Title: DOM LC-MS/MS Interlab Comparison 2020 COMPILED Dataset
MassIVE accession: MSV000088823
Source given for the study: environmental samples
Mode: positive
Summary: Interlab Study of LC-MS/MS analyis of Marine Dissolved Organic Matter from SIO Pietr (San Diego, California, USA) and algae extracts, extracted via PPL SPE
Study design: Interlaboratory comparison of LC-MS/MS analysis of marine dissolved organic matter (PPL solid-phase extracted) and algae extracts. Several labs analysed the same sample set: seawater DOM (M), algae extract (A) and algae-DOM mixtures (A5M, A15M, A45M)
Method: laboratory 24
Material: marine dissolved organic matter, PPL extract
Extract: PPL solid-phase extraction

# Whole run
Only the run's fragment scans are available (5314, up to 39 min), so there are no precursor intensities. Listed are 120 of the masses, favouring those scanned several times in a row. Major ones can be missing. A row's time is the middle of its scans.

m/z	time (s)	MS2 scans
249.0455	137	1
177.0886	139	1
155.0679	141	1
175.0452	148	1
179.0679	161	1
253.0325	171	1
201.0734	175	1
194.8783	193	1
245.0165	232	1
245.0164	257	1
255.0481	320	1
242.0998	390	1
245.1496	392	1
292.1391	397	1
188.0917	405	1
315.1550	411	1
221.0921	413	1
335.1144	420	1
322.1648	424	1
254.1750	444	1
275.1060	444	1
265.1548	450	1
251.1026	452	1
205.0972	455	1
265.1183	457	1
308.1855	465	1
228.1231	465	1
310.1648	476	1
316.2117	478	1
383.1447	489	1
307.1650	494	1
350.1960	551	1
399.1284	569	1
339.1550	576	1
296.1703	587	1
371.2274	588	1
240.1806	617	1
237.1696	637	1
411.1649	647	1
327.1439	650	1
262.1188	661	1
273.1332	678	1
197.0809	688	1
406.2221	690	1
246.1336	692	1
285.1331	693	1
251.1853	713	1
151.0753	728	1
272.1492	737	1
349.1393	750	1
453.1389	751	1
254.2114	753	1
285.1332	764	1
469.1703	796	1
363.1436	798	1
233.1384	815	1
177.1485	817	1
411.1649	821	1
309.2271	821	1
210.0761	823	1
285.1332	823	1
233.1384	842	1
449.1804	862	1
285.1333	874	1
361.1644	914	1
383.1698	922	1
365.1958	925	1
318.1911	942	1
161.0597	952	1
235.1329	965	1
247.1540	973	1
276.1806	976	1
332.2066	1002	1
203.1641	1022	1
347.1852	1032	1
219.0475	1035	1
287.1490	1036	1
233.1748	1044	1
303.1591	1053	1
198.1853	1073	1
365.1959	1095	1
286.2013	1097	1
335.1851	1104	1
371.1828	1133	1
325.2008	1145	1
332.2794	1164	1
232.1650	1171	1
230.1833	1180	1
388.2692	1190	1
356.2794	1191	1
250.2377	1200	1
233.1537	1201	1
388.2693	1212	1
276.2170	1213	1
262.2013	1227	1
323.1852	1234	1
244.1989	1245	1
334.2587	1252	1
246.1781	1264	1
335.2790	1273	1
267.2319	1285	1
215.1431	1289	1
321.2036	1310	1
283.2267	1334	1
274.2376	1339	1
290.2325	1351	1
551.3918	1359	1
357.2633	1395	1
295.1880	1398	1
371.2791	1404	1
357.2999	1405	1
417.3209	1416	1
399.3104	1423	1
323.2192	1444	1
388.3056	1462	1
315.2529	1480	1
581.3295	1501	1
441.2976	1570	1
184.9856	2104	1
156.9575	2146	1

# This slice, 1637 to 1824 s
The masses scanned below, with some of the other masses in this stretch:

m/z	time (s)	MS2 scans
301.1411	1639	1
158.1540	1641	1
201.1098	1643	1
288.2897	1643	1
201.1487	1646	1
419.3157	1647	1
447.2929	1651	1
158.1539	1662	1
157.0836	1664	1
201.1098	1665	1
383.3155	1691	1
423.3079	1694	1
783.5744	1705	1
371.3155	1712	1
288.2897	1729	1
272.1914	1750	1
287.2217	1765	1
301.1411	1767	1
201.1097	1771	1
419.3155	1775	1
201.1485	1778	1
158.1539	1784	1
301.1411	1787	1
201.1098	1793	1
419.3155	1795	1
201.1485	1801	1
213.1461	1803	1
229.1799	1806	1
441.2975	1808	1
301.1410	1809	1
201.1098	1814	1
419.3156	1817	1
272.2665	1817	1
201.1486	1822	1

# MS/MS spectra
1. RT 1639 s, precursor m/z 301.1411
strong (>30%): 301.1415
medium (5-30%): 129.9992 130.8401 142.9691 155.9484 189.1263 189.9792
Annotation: Ion formula C16H22NaO4+; adduct and structure open. This ion alone may not settle the call.

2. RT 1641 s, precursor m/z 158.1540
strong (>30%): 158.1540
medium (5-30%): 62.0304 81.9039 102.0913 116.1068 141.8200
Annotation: Ion C9H20NO+, likely [M+H]+ of C9H19NO; structure open. (p = 0.90).
Peak assignments:
  158.1540 C9H20NO+ (precursor)
  116.1068 C6H14NO+ (C3H6 lost)
  102.0913 C5H12NO+ (C4H8 lost)
Possible structures for C9H19NO [M+H]+ (probability):
  N-ethyl-5-methylhexanamide, CCNC(=O)CCCC(C)C: 9%
  N,6-dimethylheptanamide, CNC(=O)CCCCC(C)C: 5%
  none of these: 86%

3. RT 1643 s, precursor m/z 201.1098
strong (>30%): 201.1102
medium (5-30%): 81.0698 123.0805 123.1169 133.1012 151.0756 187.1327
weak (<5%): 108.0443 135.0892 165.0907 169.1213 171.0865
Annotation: Tentative composition C8H18NaO4+. This spectrum alone may not be enough to confirm it.

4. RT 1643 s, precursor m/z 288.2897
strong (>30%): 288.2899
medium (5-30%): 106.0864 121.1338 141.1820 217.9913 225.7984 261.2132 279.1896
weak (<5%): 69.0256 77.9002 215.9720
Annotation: Tentative composition C17H38NO2+.

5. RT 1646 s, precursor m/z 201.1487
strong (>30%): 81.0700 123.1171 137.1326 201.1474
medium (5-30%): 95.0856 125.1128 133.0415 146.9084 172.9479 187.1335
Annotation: Ion C11H21O3+, likely [M+H]+ of C11H20O3; structure open. (p = 0.88).
Peak assignments:
  201.1474 C11H21O3+ (precursor)
  187.1335 C10H19O3+ (CH2 lost)
  137.1326 C10H17+ (CH2O2 + H2O lost)
  123.1171 C9H15+ (C2H6O3 lost)
  95.0856 C7H11+ (C4H10O3 lost)
  81.0700 C6H9+ (C5H12O3 lost)

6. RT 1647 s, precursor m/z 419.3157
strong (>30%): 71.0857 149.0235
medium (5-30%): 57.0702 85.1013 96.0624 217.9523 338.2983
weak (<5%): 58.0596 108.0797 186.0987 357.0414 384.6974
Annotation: Candidate ion formulas, none certain: C26H43O4+ 0.85. The first would be C26H42O4 as [M+H]+. If C26H43O4+: assigned ions: 149.0235 C8H5O3+, 85.1013 C6H13+, 71.0857 C5H11+, 57.0702 C4H9+.

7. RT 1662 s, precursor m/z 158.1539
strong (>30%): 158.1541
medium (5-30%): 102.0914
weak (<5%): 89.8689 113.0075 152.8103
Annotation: Ion C9H20NO+, likely [M+H]+ of C9H19NO; structure open. (p = 0.90).
Peak assignments:
  158.1541 C9H20NO+ (precursor)
  102.0914 C5H12NO+ (C4H8 lost)

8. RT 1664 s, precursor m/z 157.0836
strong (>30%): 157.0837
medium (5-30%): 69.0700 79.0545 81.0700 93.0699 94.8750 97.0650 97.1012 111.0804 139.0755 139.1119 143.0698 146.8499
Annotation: Tentative composition C6H14NaO3+. This scan alone may not settle the call.

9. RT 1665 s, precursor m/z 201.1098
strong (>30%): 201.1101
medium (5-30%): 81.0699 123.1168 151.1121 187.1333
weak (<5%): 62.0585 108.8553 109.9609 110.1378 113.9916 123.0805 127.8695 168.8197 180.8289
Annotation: Tentative composition C8H18NaO4+. This spectrum alone may not be enough to confirm it.

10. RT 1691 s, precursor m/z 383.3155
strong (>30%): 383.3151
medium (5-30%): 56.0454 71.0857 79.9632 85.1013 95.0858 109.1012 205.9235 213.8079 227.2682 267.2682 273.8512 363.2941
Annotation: Tentative composition C23H43O4+.
Peak assignments:
  383.3151 C23H43O4+ (precursor)
  267.2682 C18H35O+ (C5H8O3 lost)
  109.1012 C8H13+
  95.0858 C7H11+
  85.1013 C6H13+
  71.0857 C5H11+

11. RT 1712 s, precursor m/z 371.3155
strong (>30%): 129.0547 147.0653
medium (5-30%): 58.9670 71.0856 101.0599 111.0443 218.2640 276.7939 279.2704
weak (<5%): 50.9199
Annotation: C22H42O4, [M+H]+: Di(2-ethylhexyl) adipate or an isomer (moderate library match). CCCCC(CC)COC(=O)CCCCC(=O)OCC(CC)CCCC. Class: Lipids and lipid-like molecules / Fatty Acyls.
Peak assignments:
  147.0653 C6H11O4+
  129.0547 C6H9O3+
  111.0443 C6H7O2+
  101.0599 C5H9O2+
  71.0856 C5H11+

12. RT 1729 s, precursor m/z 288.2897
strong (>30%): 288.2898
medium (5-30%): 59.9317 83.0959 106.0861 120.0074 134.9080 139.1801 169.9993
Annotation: Ion formula C17H38NO2+; adduct and structure open.

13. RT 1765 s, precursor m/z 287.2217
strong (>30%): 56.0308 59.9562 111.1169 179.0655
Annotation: Ion C16H31O4+, likely [M+H]+ of C16H30O4; structure open.

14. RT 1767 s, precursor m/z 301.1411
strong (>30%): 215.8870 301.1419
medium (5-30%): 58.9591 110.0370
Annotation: Ion formula C16H22NaO4+; adduct and structure open. This ion alone may not settle the call.

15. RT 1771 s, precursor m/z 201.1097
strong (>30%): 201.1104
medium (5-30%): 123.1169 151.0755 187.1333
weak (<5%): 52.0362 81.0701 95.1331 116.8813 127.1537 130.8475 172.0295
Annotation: Tentative composition C8H18NaO4+. This spectrum alone may not be enough to confirm it.

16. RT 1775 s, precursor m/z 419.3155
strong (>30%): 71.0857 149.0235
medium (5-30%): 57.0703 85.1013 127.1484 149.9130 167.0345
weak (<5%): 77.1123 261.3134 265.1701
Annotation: Precursor ion composition C26H43O4+; no structure assigned.
Peak assignments:
  167.0345 C8H7O4+
  149.0235 C8H5O3+
  127.1484 C9H19+
  85.1013 C6H13+
  71.0857 C5H11+
  57.0703 C4H9+

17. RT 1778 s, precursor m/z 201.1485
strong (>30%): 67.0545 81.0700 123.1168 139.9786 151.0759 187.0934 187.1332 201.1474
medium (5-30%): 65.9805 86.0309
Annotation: Ion C11H21O3+, likely [M+H]+ of C11H20O3; structure open. (p = 0.80).
Peak assignments:
  201.1474 C11H21O3+ (precursor)
  187.1332 C10H19O3+ (CH2 lost)
  123.1168 C9H15+ (C2H6O3 lost)
  81.0700 C6H9+ (C5H12O3 lost)
  67.0545 C5H7+ (C6H14O3 lost)

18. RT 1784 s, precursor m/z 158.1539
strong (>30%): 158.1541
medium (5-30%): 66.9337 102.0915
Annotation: Ion C9H20NO+, likely [M+H]+ of C9H19NO; structure open. This scan alone may not settle the call. (p = 0.87).
Peak assignments:
  158.1541 C9H20NO+ (precursor)
  102.0915 C5H12NO+ (C4H8 lost)

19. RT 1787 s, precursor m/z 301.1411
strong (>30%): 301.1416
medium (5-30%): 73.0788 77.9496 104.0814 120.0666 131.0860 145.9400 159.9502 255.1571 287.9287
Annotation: Ion formula C16H22NaO4+; adduct and structure open. This ion alone may not settle the call.

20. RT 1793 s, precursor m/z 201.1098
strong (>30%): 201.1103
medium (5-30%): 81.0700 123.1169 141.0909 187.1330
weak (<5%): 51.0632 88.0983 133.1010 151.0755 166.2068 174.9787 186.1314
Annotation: Tentative composition C8H18NaO4+. This spectrum alone may not be enough to confirm it.

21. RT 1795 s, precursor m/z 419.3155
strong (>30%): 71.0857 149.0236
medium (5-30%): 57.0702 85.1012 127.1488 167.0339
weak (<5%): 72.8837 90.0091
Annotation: Precursor ion composition C26H43O4+; no structure assigned.
Peak assignments:
  167.0339 C8H7O4+
  149.0236 C8H5O3+
  127.1488 C9H19+
  85.1012 C6H13+
  71.0857 C5H11+
  57.0702 C4H9+

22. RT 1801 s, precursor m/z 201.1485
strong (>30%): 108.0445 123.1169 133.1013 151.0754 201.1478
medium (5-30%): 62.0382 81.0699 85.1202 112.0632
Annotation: Tentative composition C11H21O3+. (p = 0.69).
Peak assignments:
  201.1478 C11H21O3+ (precursor)
  133.1013 C10H13+
  123.1169 C9H15+ (C2H6O3 lost)
  81.0699 C6H9+ (C5H12O3 lost)

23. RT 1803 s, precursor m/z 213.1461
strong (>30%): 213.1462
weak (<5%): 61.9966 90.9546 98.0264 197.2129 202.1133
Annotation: Ion formula C10H22NaO3+; adduct and structure open. This ion alone may not settle the call.

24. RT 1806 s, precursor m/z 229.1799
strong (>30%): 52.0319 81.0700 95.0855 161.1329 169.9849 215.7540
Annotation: Ion C13H25O3+, likely [M+H]+ of C13H24O3; structure open. (p = 0.88).
Peak assignments:
  161.1329 C12H17+
  95.0855 C7H11+ (C6H14O3 lost)
  81.0700 C6H9+ (C7H16O3 lost)

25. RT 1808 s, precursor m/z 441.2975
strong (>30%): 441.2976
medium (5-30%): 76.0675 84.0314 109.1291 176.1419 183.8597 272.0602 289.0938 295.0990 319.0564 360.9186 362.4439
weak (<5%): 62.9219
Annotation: Ion formula C26H42NaO4+; adduct and structure open. This ion alone may not settle the call.

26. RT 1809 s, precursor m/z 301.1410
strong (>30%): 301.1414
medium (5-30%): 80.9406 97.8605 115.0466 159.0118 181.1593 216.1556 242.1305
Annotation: Ion formula C16H22NaO4+; adduct and structure open. This ion alone may not settle the call.

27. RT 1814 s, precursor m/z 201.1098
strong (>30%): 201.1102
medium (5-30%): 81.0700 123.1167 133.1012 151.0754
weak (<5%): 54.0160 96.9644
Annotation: Tentative composition C8H18NaO4+. This scan alone may not settle the call.

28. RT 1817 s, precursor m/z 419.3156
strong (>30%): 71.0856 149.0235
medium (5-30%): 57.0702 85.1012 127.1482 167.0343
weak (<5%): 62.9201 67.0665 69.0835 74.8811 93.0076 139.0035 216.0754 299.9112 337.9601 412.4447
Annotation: Candidate ion formulas, none certain: C26H43O4+ 0.82. The first would be C26H42O4 as [M+H]+. If C26H43O4+: assigned ions: 167.0343 C8H7O4+, 149.0235 C8H5O3+, 127.1482 C9H19+, 85.1012 C6H13+, 71.0856 C5H11+, 57.0702 C4H9+. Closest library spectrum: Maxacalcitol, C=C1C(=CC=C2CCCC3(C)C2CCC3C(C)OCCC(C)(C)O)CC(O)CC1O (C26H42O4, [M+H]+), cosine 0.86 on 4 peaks; too weak to name it. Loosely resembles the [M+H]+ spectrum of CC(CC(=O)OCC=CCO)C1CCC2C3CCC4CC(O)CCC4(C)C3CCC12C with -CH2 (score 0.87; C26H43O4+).

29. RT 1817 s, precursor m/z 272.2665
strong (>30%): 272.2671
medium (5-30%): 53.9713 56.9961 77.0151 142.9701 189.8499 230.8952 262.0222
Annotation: Tentative composition C17H35O2+. What was isolated is the M+1 isotope of that ion.

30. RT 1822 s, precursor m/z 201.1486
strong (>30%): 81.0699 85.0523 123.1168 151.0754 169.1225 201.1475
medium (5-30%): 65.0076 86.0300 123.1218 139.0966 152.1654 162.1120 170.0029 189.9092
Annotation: Tentative composition C11H21O3+.

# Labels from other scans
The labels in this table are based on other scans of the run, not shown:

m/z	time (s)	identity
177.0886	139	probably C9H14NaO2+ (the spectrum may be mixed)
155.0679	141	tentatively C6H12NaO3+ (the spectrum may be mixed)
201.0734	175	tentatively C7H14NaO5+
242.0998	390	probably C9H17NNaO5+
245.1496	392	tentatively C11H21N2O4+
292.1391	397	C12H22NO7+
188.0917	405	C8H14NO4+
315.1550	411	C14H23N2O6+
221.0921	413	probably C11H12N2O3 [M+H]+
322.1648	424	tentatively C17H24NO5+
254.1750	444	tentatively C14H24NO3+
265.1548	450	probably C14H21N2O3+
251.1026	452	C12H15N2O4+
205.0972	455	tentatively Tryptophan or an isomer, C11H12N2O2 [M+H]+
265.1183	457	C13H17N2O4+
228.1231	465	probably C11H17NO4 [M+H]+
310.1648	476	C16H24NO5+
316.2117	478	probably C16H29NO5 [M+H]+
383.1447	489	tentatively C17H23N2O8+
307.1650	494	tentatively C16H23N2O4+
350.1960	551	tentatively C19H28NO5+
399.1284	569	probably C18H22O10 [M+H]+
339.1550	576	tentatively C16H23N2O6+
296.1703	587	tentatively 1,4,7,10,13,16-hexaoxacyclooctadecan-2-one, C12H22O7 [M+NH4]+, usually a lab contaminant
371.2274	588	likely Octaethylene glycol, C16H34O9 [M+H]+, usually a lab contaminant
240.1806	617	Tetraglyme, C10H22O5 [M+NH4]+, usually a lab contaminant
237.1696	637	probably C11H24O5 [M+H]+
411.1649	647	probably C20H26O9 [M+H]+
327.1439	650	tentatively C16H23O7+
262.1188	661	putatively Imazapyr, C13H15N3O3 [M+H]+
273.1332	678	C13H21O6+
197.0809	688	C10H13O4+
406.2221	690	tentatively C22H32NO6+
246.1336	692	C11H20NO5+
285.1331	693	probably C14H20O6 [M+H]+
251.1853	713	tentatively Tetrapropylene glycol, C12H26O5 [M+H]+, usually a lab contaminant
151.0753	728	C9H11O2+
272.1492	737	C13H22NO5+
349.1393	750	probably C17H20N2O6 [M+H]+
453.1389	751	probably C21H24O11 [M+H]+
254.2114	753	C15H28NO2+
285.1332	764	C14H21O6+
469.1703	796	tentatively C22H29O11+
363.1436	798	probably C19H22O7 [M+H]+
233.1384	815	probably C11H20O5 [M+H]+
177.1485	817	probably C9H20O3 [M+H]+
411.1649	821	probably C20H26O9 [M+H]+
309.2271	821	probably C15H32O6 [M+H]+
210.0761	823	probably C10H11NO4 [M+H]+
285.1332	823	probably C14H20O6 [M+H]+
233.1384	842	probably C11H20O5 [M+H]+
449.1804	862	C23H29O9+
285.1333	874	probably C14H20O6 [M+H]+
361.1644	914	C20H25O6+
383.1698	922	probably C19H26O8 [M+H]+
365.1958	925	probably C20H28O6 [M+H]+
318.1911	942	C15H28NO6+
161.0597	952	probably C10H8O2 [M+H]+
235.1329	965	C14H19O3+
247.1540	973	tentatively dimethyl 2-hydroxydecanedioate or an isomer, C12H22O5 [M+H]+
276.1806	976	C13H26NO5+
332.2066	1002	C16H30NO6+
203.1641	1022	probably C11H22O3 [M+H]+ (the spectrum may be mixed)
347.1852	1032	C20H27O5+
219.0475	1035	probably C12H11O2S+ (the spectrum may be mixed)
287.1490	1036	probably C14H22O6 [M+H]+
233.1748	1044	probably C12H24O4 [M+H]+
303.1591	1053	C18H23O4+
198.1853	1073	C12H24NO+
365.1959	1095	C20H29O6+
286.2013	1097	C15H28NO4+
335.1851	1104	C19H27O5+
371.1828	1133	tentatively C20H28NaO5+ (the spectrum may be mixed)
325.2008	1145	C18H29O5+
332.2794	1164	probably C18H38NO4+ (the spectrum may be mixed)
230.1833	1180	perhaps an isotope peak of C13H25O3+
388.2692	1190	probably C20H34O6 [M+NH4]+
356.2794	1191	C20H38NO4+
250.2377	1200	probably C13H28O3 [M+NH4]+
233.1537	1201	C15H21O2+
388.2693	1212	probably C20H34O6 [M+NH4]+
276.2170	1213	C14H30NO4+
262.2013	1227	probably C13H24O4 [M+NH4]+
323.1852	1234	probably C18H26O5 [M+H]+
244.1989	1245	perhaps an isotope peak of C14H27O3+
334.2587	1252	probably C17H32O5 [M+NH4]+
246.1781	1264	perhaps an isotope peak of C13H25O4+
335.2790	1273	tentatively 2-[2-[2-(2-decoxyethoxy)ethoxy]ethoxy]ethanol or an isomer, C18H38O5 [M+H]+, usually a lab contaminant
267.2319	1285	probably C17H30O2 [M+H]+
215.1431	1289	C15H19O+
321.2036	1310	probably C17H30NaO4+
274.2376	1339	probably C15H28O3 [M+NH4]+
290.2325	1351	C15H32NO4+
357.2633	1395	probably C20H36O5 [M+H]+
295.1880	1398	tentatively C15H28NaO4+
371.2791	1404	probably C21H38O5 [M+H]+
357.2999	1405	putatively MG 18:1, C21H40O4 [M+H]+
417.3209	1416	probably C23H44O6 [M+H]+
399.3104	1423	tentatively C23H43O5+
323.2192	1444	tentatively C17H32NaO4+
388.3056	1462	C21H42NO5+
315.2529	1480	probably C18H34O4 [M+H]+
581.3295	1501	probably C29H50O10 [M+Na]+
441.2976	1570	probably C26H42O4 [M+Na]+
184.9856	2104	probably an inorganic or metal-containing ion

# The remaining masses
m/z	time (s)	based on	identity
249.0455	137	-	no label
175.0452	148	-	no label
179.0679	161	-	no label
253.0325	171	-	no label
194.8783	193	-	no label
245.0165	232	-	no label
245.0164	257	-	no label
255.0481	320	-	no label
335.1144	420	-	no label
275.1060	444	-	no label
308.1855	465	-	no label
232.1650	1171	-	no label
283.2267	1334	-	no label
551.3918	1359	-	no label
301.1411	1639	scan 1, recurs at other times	probably C16H22NaO4+ (perhaps background, or a peak's tail)
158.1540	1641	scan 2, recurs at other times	probably C9H19NO [M+H]+ (perhaps background, or a peak's tail)
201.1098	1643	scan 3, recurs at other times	tentatively C8H18NaO4+ (perhaps background, or a peak's tail)
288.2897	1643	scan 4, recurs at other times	tentatively C17H38NO2+ (perhaps background, or a peak's tail)
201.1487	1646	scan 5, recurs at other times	probably C11H20O3 [M+H]+ (perhaps background, or a peak's tail)
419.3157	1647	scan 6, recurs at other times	no label (perhaps background, or a peak's tail)
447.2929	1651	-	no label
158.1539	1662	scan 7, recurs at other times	probably C9H19NO [M+H]+ (perhaps background, or a peak's tail)
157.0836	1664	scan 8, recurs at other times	tentatively C6H14NaO3+ (perhaps background, or a peak's tail)
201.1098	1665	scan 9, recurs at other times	tentatively C8H18NaO4+ (perhaps background, or a peak's tail)
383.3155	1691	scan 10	tentatively C23H43O4+
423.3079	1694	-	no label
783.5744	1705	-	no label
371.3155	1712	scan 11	tentatively Di(2-ethylhexyl) adipate or an isomer, C22H42O4 [M+H]+, usually a lab contaminant
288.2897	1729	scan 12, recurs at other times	probably C17H38NO2+ (perhaps background, or a peak's tail)
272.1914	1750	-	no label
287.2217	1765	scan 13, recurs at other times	probably C16H30O4 [M+H]+ (perhaps background, or a peak's tail)
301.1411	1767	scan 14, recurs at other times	probably C16H22NaO4+ (perhaps background, or a peak's tail)
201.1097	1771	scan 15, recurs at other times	tentatively C8H18NaO4+ (perhaps background, or a peak's tail)
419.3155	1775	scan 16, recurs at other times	C26H43O4+ (perhaps background, or a peak's tail)
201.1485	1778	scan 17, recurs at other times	probably C11H20O3 [M+H]+ (perhaps background, or a peak's tail)
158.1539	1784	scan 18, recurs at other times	probably C9H19NO [M+H]+ (perhaps background, or a peak's tail)
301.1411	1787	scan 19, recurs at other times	probably C16H22NaO4+ (perhaps background, or a peak's tail)
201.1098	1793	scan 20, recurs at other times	tentatively C8H18NaO4+ (perhaps background, or a peak's tail)
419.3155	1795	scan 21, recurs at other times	C26H43O4+ (perhaps background, or a peak's tail)
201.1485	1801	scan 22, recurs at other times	tentatively C11H21O3+ (perhaps background, or a peak's tail)
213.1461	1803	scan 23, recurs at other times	probably C10H22NaO3+ (perhaps background, or a peak's tail)
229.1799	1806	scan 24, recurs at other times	probably C13H24O3 [M+H]+ (perhaps background, or a peak's tail)
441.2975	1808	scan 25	probably C26H42NaO4+
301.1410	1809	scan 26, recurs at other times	probably C16H22NaO4+ (perhaps background, or a peak's tail)
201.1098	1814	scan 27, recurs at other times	tentatively C8H18NaO4+ (perhaps background, or a peak's tail)
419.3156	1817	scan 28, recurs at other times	no label (perhaps background, or a peak's tail)
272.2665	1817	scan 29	perhaps an isotope peak of C17H35O2+
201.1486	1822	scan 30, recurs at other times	tentatively C11H21O3+ (perhaps background, or a peak's tail)
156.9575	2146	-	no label